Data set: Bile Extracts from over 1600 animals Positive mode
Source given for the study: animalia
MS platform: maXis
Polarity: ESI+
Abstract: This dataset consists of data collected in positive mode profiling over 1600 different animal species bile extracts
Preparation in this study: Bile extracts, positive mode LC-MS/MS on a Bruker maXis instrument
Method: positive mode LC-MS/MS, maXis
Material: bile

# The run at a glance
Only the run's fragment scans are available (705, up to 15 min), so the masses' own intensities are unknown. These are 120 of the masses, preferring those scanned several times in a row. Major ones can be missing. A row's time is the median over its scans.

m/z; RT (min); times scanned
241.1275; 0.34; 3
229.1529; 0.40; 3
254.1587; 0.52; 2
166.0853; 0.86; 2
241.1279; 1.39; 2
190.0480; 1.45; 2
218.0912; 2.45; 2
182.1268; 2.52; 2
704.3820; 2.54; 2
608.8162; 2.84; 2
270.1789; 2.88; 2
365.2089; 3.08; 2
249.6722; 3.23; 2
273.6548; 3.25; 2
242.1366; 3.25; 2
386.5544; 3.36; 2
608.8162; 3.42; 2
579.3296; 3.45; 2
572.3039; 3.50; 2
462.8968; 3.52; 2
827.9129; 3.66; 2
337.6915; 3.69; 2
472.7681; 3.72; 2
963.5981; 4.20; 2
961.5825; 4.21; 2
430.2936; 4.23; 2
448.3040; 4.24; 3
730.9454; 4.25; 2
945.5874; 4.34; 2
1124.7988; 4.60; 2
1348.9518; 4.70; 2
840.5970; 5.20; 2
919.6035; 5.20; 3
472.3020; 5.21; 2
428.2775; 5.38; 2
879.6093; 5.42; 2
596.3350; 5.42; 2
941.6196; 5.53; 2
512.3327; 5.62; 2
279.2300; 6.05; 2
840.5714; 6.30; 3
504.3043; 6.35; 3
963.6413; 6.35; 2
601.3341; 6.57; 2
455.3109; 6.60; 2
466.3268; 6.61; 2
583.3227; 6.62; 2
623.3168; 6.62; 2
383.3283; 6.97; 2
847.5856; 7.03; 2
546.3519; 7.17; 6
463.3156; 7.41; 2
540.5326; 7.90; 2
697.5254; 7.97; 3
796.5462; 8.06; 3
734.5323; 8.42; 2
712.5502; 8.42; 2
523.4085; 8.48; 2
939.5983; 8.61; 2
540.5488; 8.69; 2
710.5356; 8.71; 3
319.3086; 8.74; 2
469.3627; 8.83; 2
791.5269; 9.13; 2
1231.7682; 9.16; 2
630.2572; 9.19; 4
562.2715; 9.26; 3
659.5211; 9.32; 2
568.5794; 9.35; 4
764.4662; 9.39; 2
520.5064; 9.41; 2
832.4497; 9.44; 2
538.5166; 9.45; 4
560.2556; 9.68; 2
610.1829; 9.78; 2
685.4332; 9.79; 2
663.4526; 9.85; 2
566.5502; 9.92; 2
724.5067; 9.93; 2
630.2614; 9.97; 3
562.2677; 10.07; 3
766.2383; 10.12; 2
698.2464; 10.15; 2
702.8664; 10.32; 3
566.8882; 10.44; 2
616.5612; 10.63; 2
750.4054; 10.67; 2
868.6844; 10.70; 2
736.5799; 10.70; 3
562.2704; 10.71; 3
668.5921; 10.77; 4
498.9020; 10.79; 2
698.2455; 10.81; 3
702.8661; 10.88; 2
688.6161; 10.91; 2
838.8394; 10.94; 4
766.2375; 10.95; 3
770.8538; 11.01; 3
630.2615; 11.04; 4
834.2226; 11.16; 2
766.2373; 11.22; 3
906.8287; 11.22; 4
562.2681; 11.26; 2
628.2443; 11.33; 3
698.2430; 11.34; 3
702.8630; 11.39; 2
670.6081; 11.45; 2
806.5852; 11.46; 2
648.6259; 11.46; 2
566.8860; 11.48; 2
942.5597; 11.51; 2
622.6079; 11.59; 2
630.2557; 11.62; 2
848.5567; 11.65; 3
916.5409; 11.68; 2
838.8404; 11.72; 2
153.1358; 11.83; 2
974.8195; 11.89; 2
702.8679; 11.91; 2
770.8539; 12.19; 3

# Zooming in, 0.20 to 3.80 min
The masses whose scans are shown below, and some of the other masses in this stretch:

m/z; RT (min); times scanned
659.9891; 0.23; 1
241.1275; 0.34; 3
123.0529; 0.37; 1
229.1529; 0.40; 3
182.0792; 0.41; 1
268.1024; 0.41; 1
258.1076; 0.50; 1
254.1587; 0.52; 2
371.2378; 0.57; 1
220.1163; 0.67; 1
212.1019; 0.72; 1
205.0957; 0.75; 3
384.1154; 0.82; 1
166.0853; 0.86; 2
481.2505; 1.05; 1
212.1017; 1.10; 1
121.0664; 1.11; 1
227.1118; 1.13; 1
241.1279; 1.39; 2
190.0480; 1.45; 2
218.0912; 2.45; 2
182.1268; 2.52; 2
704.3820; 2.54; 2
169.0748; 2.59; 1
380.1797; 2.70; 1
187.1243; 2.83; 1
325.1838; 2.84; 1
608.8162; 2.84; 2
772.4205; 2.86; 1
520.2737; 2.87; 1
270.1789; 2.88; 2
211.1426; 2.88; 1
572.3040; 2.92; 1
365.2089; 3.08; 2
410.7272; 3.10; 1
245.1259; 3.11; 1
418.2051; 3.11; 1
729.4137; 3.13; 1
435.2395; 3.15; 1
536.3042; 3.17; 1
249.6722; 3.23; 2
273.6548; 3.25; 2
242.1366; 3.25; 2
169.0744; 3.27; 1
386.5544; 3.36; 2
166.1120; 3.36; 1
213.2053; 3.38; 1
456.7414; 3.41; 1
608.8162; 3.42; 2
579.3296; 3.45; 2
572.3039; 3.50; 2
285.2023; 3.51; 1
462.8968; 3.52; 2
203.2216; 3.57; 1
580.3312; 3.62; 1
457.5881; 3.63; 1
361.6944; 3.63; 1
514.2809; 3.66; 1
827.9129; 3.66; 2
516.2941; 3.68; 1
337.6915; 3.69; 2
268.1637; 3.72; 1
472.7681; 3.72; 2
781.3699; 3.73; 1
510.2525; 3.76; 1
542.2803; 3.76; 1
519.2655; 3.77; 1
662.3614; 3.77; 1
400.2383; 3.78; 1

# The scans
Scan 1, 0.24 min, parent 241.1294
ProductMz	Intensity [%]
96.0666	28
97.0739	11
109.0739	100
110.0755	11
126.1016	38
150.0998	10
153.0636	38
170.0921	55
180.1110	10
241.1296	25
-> [M+H]+, C10H16N4O3, Cn1cncc1CC(NC(=O)CCN)C(=O)O, Anserine [level 2]. Class: Organic acids and derivatives / Peptidomimetics.
Fragment ions: 241.1296 = C10H17N4O3+ (precursor); 180.1110 = C9H14N3O+ loss of CH3NO2; 153.0636 = C7H9N2O2+ (piece *C(Cc1cncn1C)C(=O)O); 126.1016 = C6H12N3+ loss of C4H5NO3

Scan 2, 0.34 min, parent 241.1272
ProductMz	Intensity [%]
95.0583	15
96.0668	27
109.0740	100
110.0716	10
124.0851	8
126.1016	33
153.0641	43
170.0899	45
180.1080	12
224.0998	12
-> Level 3: C10H16N4O3 | [M+H]+ | Anserine or isomer | c1(CC(NC(=O)CCN)C(=O)O)cncn1C. (Peptidomimetics).
Fragment ions: 224.0998 = C10H14N3O3+ loss of NH3; 170.0899 = C7H12N3O2+ loss of C3H5NO; 153.0641 = C7H9N2O2+ loss of C3H8N2O; 126.1016 = C6H12N3+ loss of C4H5NO3; 124.0851 = C6H10N3+ loss of C4H7NO3; 109.0740 = C6H9N2+ loss of C4H8N2O3

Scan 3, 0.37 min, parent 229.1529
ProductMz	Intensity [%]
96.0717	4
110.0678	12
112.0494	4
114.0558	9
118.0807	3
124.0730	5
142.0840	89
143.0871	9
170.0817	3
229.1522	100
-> Tentative composition C11H21N2O3+. This scan alone may not settle the call.
Fragment ions: 142.0840 = C7H12NO2+ loss of C4H9NO

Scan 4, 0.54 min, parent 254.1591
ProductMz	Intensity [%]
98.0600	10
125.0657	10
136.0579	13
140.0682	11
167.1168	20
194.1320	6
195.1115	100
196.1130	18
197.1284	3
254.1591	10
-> Tentatively Verpacamide A, NC(N)=NCCCC1NC(=O)C2CCCN2C1=O or a related isomer (C11H19N5O2, [M+H]+). This scan alone may not settle the call.
Fragment ions: 254.1591 = C11H20N5O2+ (precursor); 195.1115 = C10H15N2O2+ loss of CH5N3; 167.1168 = C9H15N2O+ loss of C2H5N3O; 140.0682 = C5H8N4O+•; 98.0600 = C5H8NO+ loss of C6H12N4O

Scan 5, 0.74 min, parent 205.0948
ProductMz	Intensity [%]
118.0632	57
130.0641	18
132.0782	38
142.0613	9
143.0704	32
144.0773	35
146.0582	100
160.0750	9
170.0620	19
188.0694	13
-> Ion C11H13N2O2+, likely [M+H]+ of C11H12N2O2; structure open. This scan alone may not settle the call.
Possible structures for C11H12N2O2 [M+H]+ (probability): Tryptophan, NC(Cc1c[nH]c2ccccc12)C(=O)O: 0.18; something else: 0.82
Fragment ions: 188.0694 = C11H10NO2+ loss of NH3; 160.0750 = C10H10NO+ loss of CH3NO; 146.0582 = C9H8NO+ loss of C2H5NO; 130.0641 = C9H8N+ loss of C2H5NO2; 118.0632 = C8H8N+ loss of C3H5NO2

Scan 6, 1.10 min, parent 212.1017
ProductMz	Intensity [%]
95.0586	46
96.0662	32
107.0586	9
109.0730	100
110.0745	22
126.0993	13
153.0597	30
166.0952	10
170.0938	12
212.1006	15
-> Tentative composition C9H14N3O3+. This scan alone may not settle the call.

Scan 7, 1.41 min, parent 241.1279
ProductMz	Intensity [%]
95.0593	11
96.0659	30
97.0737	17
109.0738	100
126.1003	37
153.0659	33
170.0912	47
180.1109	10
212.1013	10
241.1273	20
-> Tentative composition C10H17N4O3+. This scan alone may not settle the call.

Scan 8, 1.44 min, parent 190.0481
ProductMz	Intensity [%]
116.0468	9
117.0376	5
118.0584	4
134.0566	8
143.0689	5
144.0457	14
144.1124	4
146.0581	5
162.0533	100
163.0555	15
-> Tentative composition C10H8NO3+. This scan alone may not settle the call.
Possible structures for C10H7NO3 [M+H]+ (probability): Kynurenic acid, O=C(O)c1cc(=O)c2ccccc2[nH]1: 0.10; 8-hydroxy-2-quinolinecarboxylic acid, O=C(O)c1ccc2cccc(O)c2n1: 0.03; something else: 0.87
Fragment ions: 162.0533 = C9H8NO2+ loss of CO; 146.0581 = C9H8NO+ loss of CO2

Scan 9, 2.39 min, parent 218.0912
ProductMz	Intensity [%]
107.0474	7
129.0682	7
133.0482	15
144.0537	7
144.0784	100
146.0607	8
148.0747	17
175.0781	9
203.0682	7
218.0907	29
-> Tentative composition C11H12N3O2+.
Fragment ions: 218.0907 = C11H12N3O2+ (precursor); 148.0747 = C9H10NO+ loss of C2H2N2O; 144.0784 = C10H10N+ loss of CH2N2O2; 144.0537 = C8H6N3+ loss of C3H6O2; 129.0682 = C10H9+ loss of CH3N3O2; 107.0474 = C7H7O+ loss of C4H5N3O

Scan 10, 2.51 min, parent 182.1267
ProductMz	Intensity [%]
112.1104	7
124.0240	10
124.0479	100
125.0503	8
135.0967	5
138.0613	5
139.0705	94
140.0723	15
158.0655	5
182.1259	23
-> Tentative composition C9H16N3O+. This spectrum alone may not be enough to confirm it. Some main peaks are unassigned, so the spectrum may be mixed.

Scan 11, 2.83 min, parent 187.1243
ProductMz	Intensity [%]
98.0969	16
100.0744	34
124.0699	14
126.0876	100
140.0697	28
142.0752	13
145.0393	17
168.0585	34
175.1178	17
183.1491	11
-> No formula scored well. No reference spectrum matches.

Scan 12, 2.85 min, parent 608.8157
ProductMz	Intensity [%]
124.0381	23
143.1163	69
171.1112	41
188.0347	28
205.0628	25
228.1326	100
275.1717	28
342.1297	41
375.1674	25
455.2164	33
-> No formula scored well. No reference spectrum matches.

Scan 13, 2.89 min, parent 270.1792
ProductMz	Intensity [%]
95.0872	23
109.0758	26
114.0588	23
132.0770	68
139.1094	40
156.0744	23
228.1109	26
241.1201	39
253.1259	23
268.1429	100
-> Low-mass fragments fit 109.0758 C6H9N2+. No formula scored well. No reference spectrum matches.

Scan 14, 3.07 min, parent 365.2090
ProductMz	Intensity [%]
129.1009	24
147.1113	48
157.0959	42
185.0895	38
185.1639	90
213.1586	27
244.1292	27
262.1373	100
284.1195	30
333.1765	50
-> Low-mass fragments fit 147.1113 C6H15N2O2+. No formula scored well. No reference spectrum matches.

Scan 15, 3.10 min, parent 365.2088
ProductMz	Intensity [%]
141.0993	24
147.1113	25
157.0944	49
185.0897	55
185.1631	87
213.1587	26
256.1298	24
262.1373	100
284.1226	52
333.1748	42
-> Low-mass fragments fit 147.1113 C6H15N2O2+. No formula scored well. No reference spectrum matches.

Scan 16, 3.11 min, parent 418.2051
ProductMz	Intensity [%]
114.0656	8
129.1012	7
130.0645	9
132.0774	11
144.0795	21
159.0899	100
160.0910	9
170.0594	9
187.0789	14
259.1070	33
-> Low-mass fragments fit 144.0795 C10H10N+, 130.0645 C9H8N+. No formula scored well. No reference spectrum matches.

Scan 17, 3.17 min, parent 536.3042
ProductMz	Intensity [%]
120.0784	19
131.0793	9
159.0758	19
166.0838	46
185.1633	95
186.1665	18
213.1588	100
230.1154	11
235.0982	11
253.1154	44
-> Tentative composition C26H42N5O7+.
Possible structures for C26H41N5O7 [M+H]+ (probability): CC(C)CC(N)C(=O)NC(C(=O)NCC(=O)NC(C(=O)NC(Cc1ccccc1)C(=O)O)C(C)O)C(C)C: 0.34; something else: 0.66
Fragment ions: 253.1154 = C12H17N2O4+; 235.0982 = C16H13NO+•; 230.1154 = C14H16NO2+; 213.1588 = C11H21N2O2+; 185.1633 = C10H21N2O+; 159.0758 = C6H11N2O3+

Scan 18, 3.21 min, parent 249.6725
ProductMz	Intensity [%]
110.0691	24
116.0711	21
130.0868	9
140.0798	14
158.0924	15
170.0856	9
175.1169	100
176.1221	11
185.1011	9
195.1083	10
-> No formula scored well. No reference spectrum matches.

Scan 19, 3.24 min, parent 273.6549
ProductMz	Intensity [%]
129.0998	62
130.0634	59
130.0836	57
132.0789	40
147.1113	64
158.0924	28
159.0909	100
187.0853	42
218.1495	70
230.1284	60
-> No formula scored well. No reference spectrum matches.

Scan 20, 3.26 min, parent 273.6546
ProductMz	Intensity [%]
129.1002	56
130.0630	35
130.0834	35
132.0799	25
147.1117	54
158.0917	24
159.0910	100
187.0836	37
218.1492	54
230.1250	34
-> No formula scored well. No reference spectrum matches.

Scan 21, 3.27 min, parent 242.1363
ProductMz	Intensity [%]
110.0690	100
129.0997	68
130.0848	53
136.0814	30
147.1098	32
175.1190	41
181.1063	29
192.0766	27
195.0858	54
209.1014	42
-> No formula scored well. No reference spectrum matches.

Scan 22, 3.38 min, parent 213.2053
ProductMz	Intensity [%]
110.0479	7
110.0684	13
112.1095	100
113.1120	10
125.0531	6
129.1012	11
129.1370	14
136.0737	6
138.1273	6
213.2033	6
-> Low-mass fragments fit 138.1273 C9H16N+, 129.1370 C7H17N2+. No formula scored well. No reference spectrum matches.

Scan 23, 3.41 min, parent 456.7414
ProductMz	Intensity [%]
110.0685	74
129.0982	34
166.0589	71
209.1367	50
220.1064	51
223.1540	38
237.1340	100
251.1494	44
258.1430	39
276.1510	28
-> No formula scored well. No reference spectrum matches.

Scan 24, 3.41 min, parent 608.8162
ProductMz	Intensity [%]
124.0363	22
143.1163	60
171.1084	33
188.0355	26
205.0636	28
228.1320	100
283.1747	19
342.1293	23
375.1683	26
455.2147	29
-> No formula scored well. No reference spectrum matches.

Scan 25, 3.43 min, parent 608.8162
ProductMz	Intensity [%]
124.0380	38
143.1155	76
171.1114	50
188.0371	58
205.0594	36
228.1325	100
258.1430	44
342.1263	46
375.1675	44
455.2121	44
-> No formula scored well. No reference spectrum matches.

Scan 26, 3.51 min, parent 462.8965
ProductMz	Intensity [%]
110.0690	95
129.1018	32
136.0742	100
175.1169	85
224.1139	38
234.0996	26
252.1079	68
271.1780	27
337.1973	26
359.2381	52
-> Low-mass fragments fit 129.1018 C6H13N2O+. No formula scored well. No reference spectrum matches.

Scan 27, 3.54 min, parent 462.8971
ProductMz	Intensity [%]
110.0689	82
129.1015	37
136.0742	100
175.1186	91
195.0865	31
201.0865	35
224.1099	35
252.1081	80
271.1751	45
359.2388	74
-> No formula scored well. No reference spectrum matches.

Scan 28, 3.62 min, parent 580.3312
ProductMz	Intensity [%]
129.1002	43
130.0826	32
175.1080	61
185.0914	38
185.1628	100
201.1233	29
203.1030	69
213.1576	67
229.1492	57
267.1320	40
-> Tentative composition C28H46N5O8+.
Possible structures for C28H45N5O8 [M+H]+ (probability): CCC(C)C(N)C(=O)NC(C(=O)NC(C(=O)NC(C(=O)NC(Cc1ccccc1)C(=O)O)C(C)O)C(C)O)C(C)C (in silico): 0.13; something else: 0.87
Fragment ions: 267.1320 = C13H19N2O4+; 213.1576 = C11H21N2O2+; 203.1030 = C11H13N3O+•; 201.1233 = C9H17N2O3+; 185.1628 = C10H21N2O+; 185.0914 = C8H13N2O3+; 175.1080 = C10H13N3+•; 129.1002 = C6H13N2O+

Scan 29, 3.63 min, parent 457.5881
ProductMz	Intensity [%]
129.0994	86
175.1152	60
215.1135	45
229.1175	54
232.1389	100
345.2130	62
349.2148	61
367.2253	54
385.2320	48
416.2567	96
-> No formula scored well. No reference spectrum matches.

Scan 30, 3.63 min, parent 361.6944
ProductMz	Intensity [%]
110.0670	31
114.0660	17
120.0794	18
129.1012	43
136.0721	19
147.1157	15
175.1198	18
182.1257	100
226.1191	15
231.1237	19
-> Low-mass fragments fit 147.1157 C11H15+, 120.0794 C8H10N+. Commonly read as 120.0794 (phenylalanine immonium), though other structures fit. No formula scored well. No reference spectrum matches.

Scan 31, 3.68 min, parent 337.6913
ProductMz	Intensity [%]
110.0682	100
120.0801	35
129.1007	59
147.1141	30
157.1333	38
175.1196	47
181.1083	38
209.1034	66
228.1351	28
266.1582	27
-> Low-mass fragments fit 120.0801 C8H10N+. Commonly read as 120.0801 (phenylalanine immonium), though other structures fit. No formula scored well. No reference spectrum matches.

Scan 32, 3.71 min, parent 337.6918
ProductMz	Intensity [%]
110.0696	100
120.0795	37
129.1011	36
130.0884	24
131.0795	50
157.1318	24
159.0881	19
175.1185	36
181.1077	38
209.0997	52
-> Low-mass fragments fit 131.0795 C5H11N2O2+, 120.0795 C8H10N+. Commonly read as 120.0795 (phenylalanine immonium), though other structures fit. No formula scored well. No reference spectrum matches.

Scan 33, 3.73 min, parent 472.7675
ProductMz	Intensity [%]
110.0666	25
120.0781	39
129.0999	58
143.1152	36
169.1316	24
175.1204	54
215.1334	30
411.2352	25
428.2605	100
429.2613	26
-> No formula scored well. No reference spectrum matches.

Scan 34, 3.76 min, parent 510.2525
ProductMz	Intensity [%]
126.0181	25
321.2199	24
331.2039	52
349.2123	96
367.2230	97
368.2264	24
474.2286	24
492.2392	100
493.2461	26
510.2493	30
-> Tentatively Taurodehydrocholic acid, CC(CCC(=O)NCCS(=O)(=O)O)C1CCC2C3C(=O)CC4CC(=O)CCC4(C)C3CC(=O)C12C or a related isomer (C26H39NO7S, [M+H]+). Likely class: Steroids and steroid derivatives.
Possible structures for C26H39NO7S [M+H]+ (probability): Taurodehydrocholic acid, CC(CCC(=O)NCCS(=O)(=O)O)C1CCC2C3C(=O)CC4CC(=O)CCC4(C)C3CC(=O)C12C: 0.22; CC(CCC(=O)NCCS(=O)(=O)O)C1CCC2C3C(=O)CC4(C)CC(=O)CCC4C3CC(=O)C12C: 0.04; something else: 0.74
Fragment ions: 510.2493 = C26H40NO7S+ (precursor); 493.2461 = C26H39NO6S+•; 492.2392 = C26H38NO6S+ loss of H2O; 474.2286 = C26H36NO5S+ loss of 2 H2O; 367.2230 = C24H31O3+; 349.2123 = C24H29O2+; 126.0181 = C5H4NO3+

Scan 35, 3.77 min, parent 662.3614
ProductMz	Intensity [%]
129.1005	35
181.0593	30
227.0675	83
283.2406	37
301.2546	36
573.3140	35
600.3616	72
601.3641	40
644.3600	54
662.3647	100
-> No formula scored well. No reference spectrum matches.

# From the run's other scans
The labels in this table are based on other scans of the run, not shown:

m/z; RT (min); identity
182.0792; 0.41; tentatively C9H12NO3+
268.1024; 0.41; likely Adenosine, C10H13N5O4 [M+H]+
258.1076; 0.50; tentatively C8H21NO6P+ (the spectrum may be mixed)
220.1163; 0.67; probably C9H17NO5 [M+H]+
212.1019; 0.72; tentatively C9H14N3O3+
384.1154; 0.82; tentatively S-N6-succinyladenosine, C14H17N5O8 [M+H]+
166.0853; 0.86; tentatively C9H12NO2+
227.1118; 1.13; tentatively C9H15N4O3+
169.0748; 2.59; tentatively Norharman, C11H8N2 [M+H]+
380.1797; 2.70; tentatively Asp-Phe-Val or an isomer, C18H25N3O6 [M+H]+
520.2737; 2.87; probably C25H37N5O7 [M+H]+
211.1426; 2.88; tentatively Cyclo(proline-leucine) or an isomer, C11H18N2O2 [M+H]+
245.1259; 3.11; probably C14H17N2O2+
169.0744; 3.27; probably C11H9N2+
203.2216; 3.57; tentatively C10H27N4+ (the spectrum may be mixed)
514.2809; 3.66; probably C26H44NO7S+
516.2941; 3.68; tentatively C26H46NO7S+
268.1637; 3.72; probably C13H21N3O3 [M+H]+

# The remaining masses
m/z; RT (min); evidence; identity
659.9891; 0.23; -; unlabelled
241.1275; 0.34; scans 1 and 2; putatively Anserine, C10H16N4O3 [M+H]+
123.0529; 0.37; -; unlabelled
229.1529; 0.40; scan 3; tentatively C11H21N2O3+
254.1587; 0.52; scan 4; tentatively Verpacamide A or an isomer, C11H19N5O2 [M+H]+
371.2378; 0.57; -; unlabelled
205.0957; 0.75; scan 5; probably C11H12N2O2 [M+H]+
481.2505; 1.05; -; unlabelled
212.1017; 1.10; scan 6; tentatively C9H14N3O3+
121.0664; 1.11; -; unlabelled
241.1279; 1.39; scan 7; tentatively C10H17N4O3+
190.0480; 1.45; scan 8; tentatively C10H8NO3+
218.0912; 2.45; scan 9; tentatively C11H12N3O2+
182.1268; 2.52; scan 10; tentatively C9H16N3O+ (the spectrum may be mixed)
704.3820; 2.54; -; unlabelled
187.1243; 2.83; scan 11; unlabelled
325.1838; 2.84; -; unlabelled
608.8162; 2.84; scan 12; unlabelled
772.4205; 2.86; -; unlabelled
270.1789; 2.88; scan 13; unlabelled
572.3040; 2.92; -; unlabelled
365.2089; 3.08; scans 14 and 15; unlabelled
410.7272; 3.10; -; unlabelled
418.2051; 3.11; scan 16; unlabelled
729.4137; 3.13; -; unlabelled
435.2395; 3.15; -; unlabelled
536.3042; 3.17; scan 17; tentatively C26H42N5O7+
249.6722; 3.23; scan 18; unlabelled
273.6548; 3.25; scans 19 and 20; unlabelled
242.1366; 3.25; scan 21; unlabelled
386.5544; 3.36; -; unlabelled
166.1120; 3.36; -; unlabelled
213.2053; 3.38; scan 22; unlabelled
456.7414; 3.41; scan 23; unlabelled
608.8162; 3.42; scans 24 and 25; unlabelled
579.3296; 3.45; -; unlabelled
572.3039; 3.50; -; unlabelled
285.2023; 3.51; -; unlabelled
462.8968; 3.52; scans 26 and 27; unlabelled
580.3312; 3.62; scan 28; tentatively C28H46N5O8+
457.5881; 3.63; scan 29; unlabelled
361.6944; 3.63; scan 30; unlabelled
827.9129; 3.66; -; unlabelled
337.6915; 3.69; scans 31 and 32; unlabelled
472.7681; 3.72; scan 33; unlabelled
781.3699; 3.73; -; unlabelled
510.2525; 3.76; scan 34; tentatively Taurodehydrocholic acid or an isomer, C26H39NO7S [M+H]+
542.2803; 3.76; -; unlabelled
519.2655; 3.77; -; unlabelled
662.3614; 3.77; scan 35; unlabelled
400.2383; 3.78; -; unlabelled